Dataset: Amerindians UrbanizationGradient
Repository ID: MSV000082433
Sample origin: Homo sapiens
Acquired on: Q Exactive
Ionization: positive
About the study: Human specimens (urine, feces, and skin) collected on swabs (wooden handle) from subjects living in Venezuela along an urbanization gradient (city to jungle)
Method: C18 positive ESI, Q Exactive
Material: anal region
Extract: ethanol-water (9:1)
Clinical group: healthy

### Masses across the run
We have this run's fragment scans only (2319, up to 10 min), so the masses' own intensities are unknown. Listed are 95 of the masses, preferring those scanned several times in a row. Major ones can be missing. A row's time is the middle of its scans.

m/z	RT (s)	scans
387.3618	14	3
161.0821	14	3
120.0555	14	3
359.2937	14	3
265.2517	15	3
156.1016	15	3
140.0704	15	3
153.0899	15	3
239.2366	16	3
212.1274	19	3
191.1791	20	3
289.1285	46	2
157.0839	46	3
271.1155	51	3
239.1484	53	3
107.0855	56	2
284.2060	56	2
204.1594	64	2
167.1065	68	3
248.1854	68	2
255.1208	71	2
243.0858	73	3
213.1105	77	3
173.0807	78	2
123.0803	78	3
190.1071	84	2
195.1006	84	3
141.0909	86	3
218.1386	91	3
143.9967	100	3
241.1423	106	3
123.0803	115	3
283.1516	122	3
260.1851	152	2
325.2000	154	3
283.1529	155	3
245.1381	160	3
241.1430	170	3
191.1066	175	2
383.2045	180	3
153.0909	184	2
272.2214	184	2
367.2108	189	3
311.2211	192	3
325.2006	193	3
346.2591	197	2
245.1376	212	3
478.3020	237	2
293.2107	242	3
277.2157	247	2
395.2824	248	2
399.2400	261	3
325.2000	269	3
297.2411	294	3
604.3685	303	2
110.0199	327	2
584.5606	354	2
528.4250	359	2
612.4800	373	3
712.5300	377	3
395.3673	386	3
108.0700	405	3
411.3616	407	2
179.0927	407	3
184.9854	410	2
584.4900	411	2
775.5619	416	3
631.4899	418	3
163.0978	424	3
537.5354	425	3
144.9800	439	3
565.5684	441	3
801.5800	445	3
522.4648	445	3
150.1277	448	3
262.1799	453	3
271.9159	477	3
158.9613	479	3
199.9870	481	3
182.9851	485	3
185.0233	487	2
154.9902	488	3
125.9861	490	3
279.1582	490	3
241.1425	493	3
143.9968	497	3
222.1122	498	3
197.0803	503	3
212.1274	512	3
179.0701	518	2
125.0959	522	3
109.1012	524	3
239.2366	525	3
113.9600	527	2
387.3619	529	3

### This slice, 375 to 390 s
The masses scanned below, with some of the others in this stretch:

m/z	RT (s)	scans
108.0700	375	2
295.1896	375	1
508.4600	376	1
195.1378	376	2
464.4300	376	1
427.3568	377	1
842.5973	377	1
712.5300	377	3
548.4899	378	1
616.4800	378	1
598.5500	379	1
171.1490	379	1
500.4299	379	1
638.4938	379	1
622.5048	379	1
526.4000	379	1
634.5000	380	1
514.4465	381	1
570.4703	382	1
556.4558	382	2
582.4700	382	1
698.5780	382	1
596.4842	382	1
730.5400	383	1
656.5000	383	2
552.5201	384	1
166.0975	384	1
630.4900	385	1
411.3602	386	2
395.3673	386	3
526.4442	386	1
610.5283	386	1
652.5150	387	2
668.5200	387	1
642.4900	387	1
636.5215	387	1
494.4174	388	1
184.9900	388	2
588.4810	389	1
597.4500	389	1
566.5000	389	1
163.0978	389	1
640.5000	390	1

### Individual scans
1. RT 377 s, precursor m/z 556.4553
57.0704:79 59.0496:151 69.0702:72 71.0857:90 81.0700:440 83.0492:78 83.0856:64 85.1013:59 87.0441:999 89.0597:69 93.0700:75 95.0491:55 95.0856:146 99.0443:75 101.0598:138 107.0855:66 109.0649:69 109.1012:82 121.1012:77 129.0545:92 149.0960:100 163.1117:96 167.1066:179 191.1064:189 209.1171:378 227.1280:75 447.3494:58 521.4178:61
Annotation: Ion C32H62NO6+, likely [M+NH4]+ of C32H58O6; structure open.
Peaks: 57.0704 C4H9+; 59.0496 C3H7O+; 69.0702 C5H9+; 71.0857 C5H11+; 81.0700 C6H9+; 83.0492 C5H7O+; 83.0856 C6H11+; 85.1013 C6H13+; 87.0441 C4H7O2+; 93.0700 C7H9+; 95.0491 C6H7O+; 95.0856 C7H11+; 99.0443 C5H7O2+; 101.0598 C5H9O2+; 107.0855 C8H11+; 109.0649 C7H9O+; 109.1012 C8H13+; 129.0545 C6H9O3+; 149.0960 C10H13O+; 163.1117 C11H15O+; 167.1066 C10H15O2+; 191.1064 C12H15O2+; 209.1171 C12H17O3+; 227.1280 C12H19O4+; 521.4178 C32H57O5+ (loss of H2O + NH3)

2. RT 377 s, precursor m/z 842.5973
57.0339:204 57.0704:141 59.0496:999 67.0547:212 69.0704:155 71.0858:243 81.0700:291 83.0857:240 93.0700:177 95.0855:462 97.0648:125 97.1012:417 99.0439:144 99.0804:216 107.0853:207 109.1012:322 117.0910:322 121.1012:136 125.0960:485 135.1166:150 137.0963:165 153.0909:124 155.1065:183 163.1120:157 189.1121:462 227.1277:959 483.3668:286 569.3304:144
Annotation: By mass alone: 163.1120 C11H15O+, 135.1166 C10H15+, 109.1012 C8H13+, 107.0853 C8H11+, 97.1012 C7H13+, 95.0855 C7H11+, 93.0700 C7H9+, 83.0857 C6H11+, 81.0700 C6H9+, 71.0858 C5H11+, 69.0704 C5H9+, 67.0547 C5H7+, 59.0496 C3H7O+, 57.0704 C4H9+, 57.0339 C3H5O+.

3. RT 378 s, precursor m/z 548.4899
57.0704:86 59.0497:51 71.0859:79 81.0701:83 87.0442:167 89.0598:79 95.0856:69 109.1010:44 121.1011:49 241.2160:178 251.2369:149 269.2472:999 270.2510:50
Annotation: By mass alone: 95.0856 C7H11+, 89.0598 C4H9O2+, 87.0442 C4H7O2+, 81.0701 C6H9+, 71.0859 C5H11+, 59.0497 C3H7O+, 57.0704 C4H9+. Tentative formulas, best first: C31H66NO6+, score 0.14.

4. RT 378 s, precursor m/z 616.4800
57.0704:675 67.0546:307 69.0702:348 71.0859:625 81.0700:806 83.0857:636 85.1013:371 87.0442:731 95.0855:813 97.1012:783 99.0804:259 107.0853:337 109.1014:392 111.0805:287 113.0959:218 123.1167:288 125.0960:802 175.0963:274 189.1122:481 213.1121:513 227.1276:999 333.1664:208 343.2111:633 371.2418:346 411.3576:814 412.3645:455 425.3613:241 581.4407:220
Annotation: Tentative composition C34H66NO8+.
Peaks: 57.0704 C4H9+; 67.0546 C5H7+; 69.0702 C5H9+; 71.0859 C5H11+; 81.0700 C6H9+; 83.0857 C6H11+; 85.1013 C6H13+; 87.0442 C4H7O2+; 95.0855 C7H11+; 97.1012 C7H13+; 99.0804 C6H11O+; 107.0853 C8H11+; 109.1014 C8H13+; 111.0805 C7H11O+; 113.0959 C7H13O+; 123.1167 C9H15+; 175.0963 C8H15O4+; 189.1122 C9H17O4+; 213.1121 C11H17O4+; 227.1276 C12H19O4+; 343.2111 C18H31O6+; 371.2418 C20H35O6+; 425.3613 C26H49O4+; 581.4407 C34H61O7+ (loss of H2O + NH3)

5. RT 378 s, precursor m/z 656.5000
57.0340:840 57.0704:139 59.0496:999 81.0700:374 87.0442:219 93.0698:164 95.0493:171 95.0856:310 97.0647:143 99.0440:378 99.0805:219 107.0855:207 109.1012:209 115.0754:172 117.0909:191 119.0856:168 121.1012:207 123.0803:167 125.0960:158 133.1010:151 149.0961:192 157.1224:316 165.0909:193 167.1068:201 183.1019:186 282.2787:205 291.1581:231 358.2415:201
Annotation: By mass alone: 119.0856 C9H11+, 109.1012 C8H13+, 107.0855 C8H11+, 95.0856 C7H11+, 95.0493 C6H7O+, 93.0698 C7H9+, 87.0442 C4H7O2+, 81.0700 C6H9+, 59.0496 C3H7O+, 57.0704 C4H9+, 57.0340 C3H5O+. Tentative formulas, best first: C37H71NO6P+, score 0.46.

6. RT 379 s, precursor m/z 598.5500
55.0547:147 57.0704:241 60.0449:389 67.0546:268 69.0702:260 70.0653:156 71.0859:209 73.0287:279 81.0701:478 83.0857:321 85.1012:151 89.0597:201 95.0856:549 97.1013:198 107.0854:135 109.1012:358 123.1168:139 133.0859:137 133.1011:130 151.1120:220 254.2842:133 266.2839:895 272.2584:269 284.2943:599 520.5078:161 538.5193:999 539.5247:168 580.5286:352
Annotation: Tentative composition C38H73NNaO2+. This ion alone may not settle the call.
Peaks: 55.0547 C4H7+; 57.0704 C4H9+; 60.0449 C2H6NO+; 67.0546 C5H7+; 69.0702 C5H9+; 70.0653 C4H8N+; 71.0859 C5H11+; 73.0287 C3H5O2+; 81.0701 C6H9+; 83.0857 C6H11+; 85.1012 C6H13+; 95.0856 C7H11+; 97.1013 C7H13+; 107.0854 C8H11+; 109.1012 C8H13+; 123.1168 C9H15+; 151.1120 C10H15O+; 254.2842 C17H36N+; 266.2839 C18H36N+; 272.2584 C16H34NO2+; 284.2943 C18H38NO+

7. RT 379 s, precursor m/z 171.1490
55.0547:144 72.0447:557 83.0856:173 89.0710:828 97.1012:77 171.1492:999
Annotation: Ion C9H19N2O+, likely [M+H]+ of C9H18N2O; structure open.
Structure candidates for C9H18N2O [M+H]+, most likely first: 3-Cyclohexyl-1,1-dimethylurea, CN(C)C(=O)NC1CCCCC1 (28%); not listed (72%)
Peaks: 55.0547 C4H7+; 72.0447 C3H6NO+ (loss of C6H13N); 83.0856 C6H11+ (loss of C3H8N2O); 89.0710 C3H9N2O+ (loss of C6H10); 97.1012 C7H13+ (loss of C2H6N2O); 171.1492 C9H19N2O+ precursor

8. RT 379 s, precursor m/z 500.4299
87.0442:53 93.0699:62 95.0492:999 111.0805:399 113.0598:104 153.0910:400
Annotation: Tentative formulas, best first: C29H58NO5+, score 0.88. If C29H58NO5+: fragment formulas: 153.0910 C9H13O2+, 113.0598 C6H9O2+, 111.0805 C7H11O+, 95.0492 C6H7O+, 93.0699 C7H9+, 87.0442 C4H7O2+.

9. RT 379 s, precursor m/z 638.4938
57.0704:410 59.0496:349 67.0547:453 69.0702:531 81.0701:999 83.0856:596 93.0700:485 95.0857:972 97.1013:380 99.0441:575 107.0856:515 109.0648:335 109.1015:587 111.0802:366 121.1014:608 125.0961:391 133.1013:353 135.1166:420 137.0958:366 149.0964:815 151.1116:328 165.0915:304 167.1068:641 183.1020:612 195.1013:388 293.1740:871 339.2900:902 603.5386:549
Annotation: By mass alone: 149.0964 C10H13O+, 135.1166 C10H15+, 109.1015 C8H13+, 107.0856 C8H11+, 97.1013 C7H13+, 95.0857 C7H11+, 93.0700 C7H9+, 83.0856 C6H11+, 81.0701 C6H9+, 69.0702 C5H9+, 67.0547 C5H7+, 59.0496 C3H7O+, 57.0704 C4H9+.

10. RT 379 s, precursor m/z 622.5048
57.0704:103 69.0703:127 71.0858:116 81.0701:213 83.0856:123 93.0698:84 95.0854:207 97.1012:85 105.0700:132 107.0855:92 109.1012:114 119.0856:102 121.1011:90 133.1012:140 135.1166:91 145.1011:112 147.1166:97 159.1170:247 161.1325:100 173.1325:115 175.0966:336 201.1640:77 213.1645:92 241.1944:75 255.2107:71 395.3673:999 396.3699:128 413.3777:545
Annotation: By mass alone: 173.1325 C13H17+, 161.1325 C12H17+, 159.1170 C12H15+, 147.1166 C11H15+, 145.1011 C11H13+, 135.1166 C10H15+, 119.0856 C9H11+, 109.1012 C8H13+, 107.0855 C8H11+, 105.0700 C8H9+, 97.1012 C7H13+, 95.0854 C7H11+, 93.0698 C7H9+, 83.0856 C6H11+, 81.0701 C6H9+, 71.0858 C5H11+, 69.0703 C5H9+, 57.0704 C4H9+.

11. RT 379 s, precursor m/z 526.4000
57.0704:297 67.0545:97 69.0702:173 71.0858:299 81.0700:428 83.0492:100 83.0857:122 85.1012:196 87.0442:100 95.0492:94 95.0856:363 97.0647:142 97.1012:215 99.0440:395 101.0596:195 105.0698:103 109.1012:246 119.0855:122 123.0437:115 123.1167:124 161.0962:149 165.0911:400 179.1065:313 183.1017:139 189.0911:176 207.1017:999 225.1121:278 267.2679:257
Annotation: By mass alone: 123.1167 C9H15+, 119.0855 C9H11+, 109.1012 C8H13+, 105.0698 C8H9+, 97.1012 C7H13+, 95.0856 C7H11+, 87.0442 C4H7O2+, 85.1012 C6H13+, 83.0857 C6H11+, 81.0700 C6H9+, 71.0858 C5H11+, 69.0702 C5H9+, 67.0545 C5H7+, 57.0704 C4H9+. Tentative formulas, best first: C32H52N3O3+, score 0.18.

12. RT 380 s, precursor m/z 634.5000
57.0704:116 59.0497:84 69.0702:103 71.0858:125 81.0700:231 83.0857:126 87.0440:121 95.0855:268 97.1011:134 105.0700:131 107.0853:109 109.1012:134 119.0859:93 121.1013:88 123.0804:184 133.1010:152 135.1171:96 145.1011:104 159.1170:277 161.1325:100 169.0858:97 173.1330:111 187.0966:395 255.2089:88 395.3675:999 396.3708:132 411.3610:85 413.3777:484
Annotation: By mass alone: 173.1330 C13H17+, 161.1325 C12H17+, 159.1170 C12H15+, 145.1011 C11H13+, 135.1171 C10H15+, 119.0859 C9H11+, 109.1012 C8H13+, 107.0853 C8H11+, 105.0700 C8H9+, 97.1011 C7H13+, 95.0855 C7H11+, 87.0440 C4H7O2+, 83.0857 C6H11+, 81.0700 C6H9+, 71.0858 C5H11+, 69.0702 C5H9+, 59.0497 C3H7O+, 57.0704 C4H9+. Tentative formulas, best first: C38H68NO6+, score 0.24.

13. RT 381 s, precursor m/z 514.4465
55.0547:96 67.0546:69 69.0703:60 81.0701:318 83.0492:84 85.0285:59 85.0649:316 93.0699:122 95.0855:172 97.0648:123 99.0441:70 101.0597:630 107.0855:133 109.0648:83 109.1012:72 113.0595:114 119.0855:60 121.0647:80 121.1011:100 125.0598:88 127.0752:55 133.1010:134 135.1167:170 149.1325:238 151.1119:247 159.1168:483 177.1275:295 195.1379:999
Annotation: Tentative formulas, best first: C30H60NO5+, score 0.82. If C30H60NO5+: assigned ions: 195.1379 C12H19O2+, 177.1275 C12H17O+, 159.1168 C12H15+, 151.1119 C10H15O+, 149.1325 C11H17+, 135.1167 C10H15+, 127.0752 C7H11O2+, 125.0598 C7H9O2+, 121.0647 C8H9O+, 119.0855 C9H11+, 113.0595 C6H9O2+, 109.1012 C8H13+, 109.0648 C7H9O+, 107.0855 C8H11+, 101.0597 C5H9O2+, 99.0441 C5H7O2+, 97.0648 C6H9O+, 95.0855 C7H11+, 93.0699 C7H9+, 85.0649 C5H9O+, 85.0285 C4H5O2+, 83.0492 C5H7O+, 81.0701 C6H9+, 69.0703 C5H9+, 67.0546 C5H7+, 55.0547 C4H7+.

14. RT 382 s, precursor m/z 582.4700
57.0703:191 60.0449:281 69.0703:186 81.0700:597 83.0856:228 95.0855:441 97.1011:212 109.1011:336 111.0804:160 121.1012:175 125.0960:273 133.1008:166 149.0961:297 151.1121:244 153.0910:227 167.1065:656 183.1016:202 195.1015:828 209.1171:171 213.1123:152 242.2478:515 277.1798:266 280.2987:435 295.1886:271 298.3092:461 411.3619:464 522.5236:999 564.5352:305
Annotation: By mass alone: 151.1121 C10H15O+, 109.1011 C8H13+, 97.1011 C7H13+, 95.0855 C7H11+, 83.0856 C6H11+, 81.0700 C6H9+, 69.0703 C5H9+, 60.0449 C2H6NO+, 57.0703 C4H9+.

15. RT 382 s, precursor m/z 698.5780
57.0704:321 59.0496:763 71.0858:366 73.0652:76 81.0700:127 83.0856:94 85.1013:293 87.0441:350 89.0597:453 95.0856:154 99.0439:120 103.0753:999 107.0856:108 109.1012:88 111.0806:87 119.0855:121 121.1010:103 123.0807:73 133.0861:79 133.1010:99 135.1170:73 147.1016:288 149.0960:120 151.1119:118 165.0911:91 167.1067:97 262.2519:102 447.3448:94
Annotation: Tentative composition C37H80NO10+.
Structure candidates for C37H76O10 [M+NH4]+, most likely first: CCCCCCCCCCCCCCCCCCOCCOCCOCCOCCOCCOCCOCCOCCOCCOC (38%); not listed (62%)
Peaks: 57.0704 C4H9+; 59.0496 C3H7O+; 71.0858 C5H11+; 73.0652 C4H9O+; 81.0700 C6H9+; 83.0856 C6H11+; 85.1013 C6H13+; 87.0441 C4H7O2+; 95.0856 C7H11+; 99.0439 C5H7O2+; 103.0753 C5H11O2+; 107.0856 C8H11+; 109.1012 C8H13+; 111.0806 C7H11O+; 119.0855 C9H11+; 135.1170 C10H15+; 147.1016 C7H15O3+; 149.0960 C10H13O+; 151.1119 C10H15O+; 165.0911 C10H13O2+; 167.1067 C10H15O2+; 262.2519 C18H32N+

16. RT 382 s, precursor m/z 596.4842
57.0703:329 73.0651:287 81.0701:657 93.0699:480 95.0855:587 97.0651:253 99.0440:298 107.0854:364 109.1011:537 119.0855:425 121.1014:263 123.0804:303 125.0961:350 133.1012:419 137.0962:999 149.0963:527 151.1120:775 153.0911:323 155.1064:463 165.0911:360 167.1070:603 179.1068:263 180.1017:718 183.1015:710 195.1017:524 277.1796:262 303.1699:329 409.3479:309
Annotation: By mass alone: 151.1120 C10H15O+, 149.0963 C10H13O+, 119.0855 C9H11+, 109.1011 C8H13+, 107.0854 C8H11+, 97.0651 C6H9O+, 95.0855 C7H11+, 93.0699 C7H9+, 81.0701 C6H9+, 73.0651 C4H9O+, 57.0703 C4H9+. Tentative formulas, best first: C35H66NO6+, score 0.16.

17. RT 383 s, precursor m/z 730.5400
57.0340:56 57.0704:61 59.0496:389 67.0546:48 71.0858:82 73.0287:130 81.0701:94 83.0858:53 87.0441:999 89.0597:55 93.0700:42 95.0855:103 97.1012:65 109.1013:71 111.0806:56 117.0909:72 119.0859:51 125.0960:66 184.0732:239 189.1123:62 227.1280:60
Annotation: By mass alone: 119.0859 C9H11+, 109.1013 C8H13+, 97.1012 C7H13+, 95.0855 C7H11+, 89.0597 C4H9O2+, 87.0441 C4H7O2+, 83.0858 C6H11+, 81.0701 C6H9+, 73.0287 C3H5O2+, 71.0858 C5H11+, 59.0496 C3H7O+, 57.0704 C4H9+, 57.0340 C3H5O+. Tentative formulas, best first: C40H77NO8P+, score 0.23.

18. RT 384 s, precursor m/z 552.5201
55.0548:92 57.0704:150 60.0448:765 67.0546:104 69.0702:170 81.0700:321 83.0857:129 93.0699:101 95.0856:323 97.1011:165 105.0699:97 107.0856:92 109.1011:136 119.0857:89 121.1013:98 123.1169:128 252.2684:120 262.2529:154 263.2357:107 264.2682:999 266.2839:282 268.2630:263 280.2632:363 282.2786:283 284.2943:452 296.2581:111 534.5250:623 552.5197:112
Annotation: By mass alone: 123.1169 C9H15+, 119.0857 C9H11+, 109.1011 C8H13+, 107.0856 C8H11+, 105.0699 C8H9+, 97.1011 C7H13+, 95.0856 C7H11+, 93.0699 C7H9+, 83.0857 C6H11+, 81.0700 C6H9+, 69.0702 C5H9+, 67.0546 C5H7+, 60.0448 C2H6NO+, 57.0704 C4H9+, 55.0548 C4H7+.

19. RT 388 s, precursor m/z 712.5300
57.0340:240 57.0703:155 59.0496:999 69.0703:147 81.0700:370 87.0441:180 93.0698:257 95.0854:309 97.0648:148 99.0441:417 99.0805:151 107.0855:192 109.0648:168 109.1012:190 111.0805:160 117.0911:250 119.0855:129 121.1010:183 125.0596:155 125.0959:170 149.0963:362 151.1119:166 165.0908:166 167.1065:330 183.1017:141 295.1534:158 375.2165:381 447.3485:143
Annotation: By mass alone: 151.1119 C10H15O+, 149.0963 C10H13O+, 119.0855 C9H11+, 109.1012 C8H13+, 107.0855 C8H11+, 95.0854 C7H11+, 93.0698 C7H9+, 87.0441 C4H7O2+, 81.0700 C6H9+, 69.0703 C5H9+, 59.0496 C3H7O+, 57.0703 C4H9+, 57.0340 C3H5O+. Tentative formulas, best first: C40H75NO7P+, score 0.16.

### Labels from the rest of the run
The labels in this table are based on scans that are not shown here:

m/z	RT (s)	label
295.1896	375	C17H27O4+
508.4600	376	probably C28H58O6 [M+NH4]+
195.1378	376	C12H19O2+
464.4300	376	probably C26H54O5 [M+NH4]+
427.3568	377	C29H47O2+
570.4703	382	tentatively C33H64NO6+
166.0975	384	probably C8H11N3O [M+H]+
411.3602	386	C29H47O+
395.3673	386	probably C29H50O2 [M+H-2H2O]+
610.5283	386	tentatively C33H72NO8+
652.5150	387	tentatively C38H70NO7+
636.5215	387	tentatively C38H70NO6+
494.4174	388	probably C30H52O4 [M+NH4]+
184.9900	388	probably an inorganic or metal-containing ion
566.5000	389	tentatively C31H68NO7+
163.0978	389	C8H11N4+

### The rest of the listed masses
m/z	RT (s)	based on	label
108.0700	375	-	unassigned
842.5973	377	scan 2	unassigned
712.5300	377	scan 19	unassigned
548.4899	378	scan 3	unassigned
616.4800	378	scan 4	tentatively C34H66NO8+
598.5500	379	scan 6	tentatively C38H73NNaO2+
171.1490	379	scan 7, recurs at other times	probably C9H18N2O [M+H]+ (perhaps background, or a peak's tail)
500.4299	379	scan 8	unassigned
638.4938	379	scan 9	unassigned
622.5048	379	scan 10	unassigned
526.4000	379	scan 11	unassigned
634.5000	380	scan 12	unassigned
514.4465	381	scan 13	unassigned
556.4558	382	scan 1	probably C32H58O6 [M+NH4]+
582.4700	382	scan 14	unassigned
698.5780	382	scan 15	tentatively C37H80NO10+
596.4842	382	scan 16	unassigned
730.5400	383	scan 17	unassigned
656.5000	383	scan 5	unassigned
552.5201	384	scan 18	unassigned
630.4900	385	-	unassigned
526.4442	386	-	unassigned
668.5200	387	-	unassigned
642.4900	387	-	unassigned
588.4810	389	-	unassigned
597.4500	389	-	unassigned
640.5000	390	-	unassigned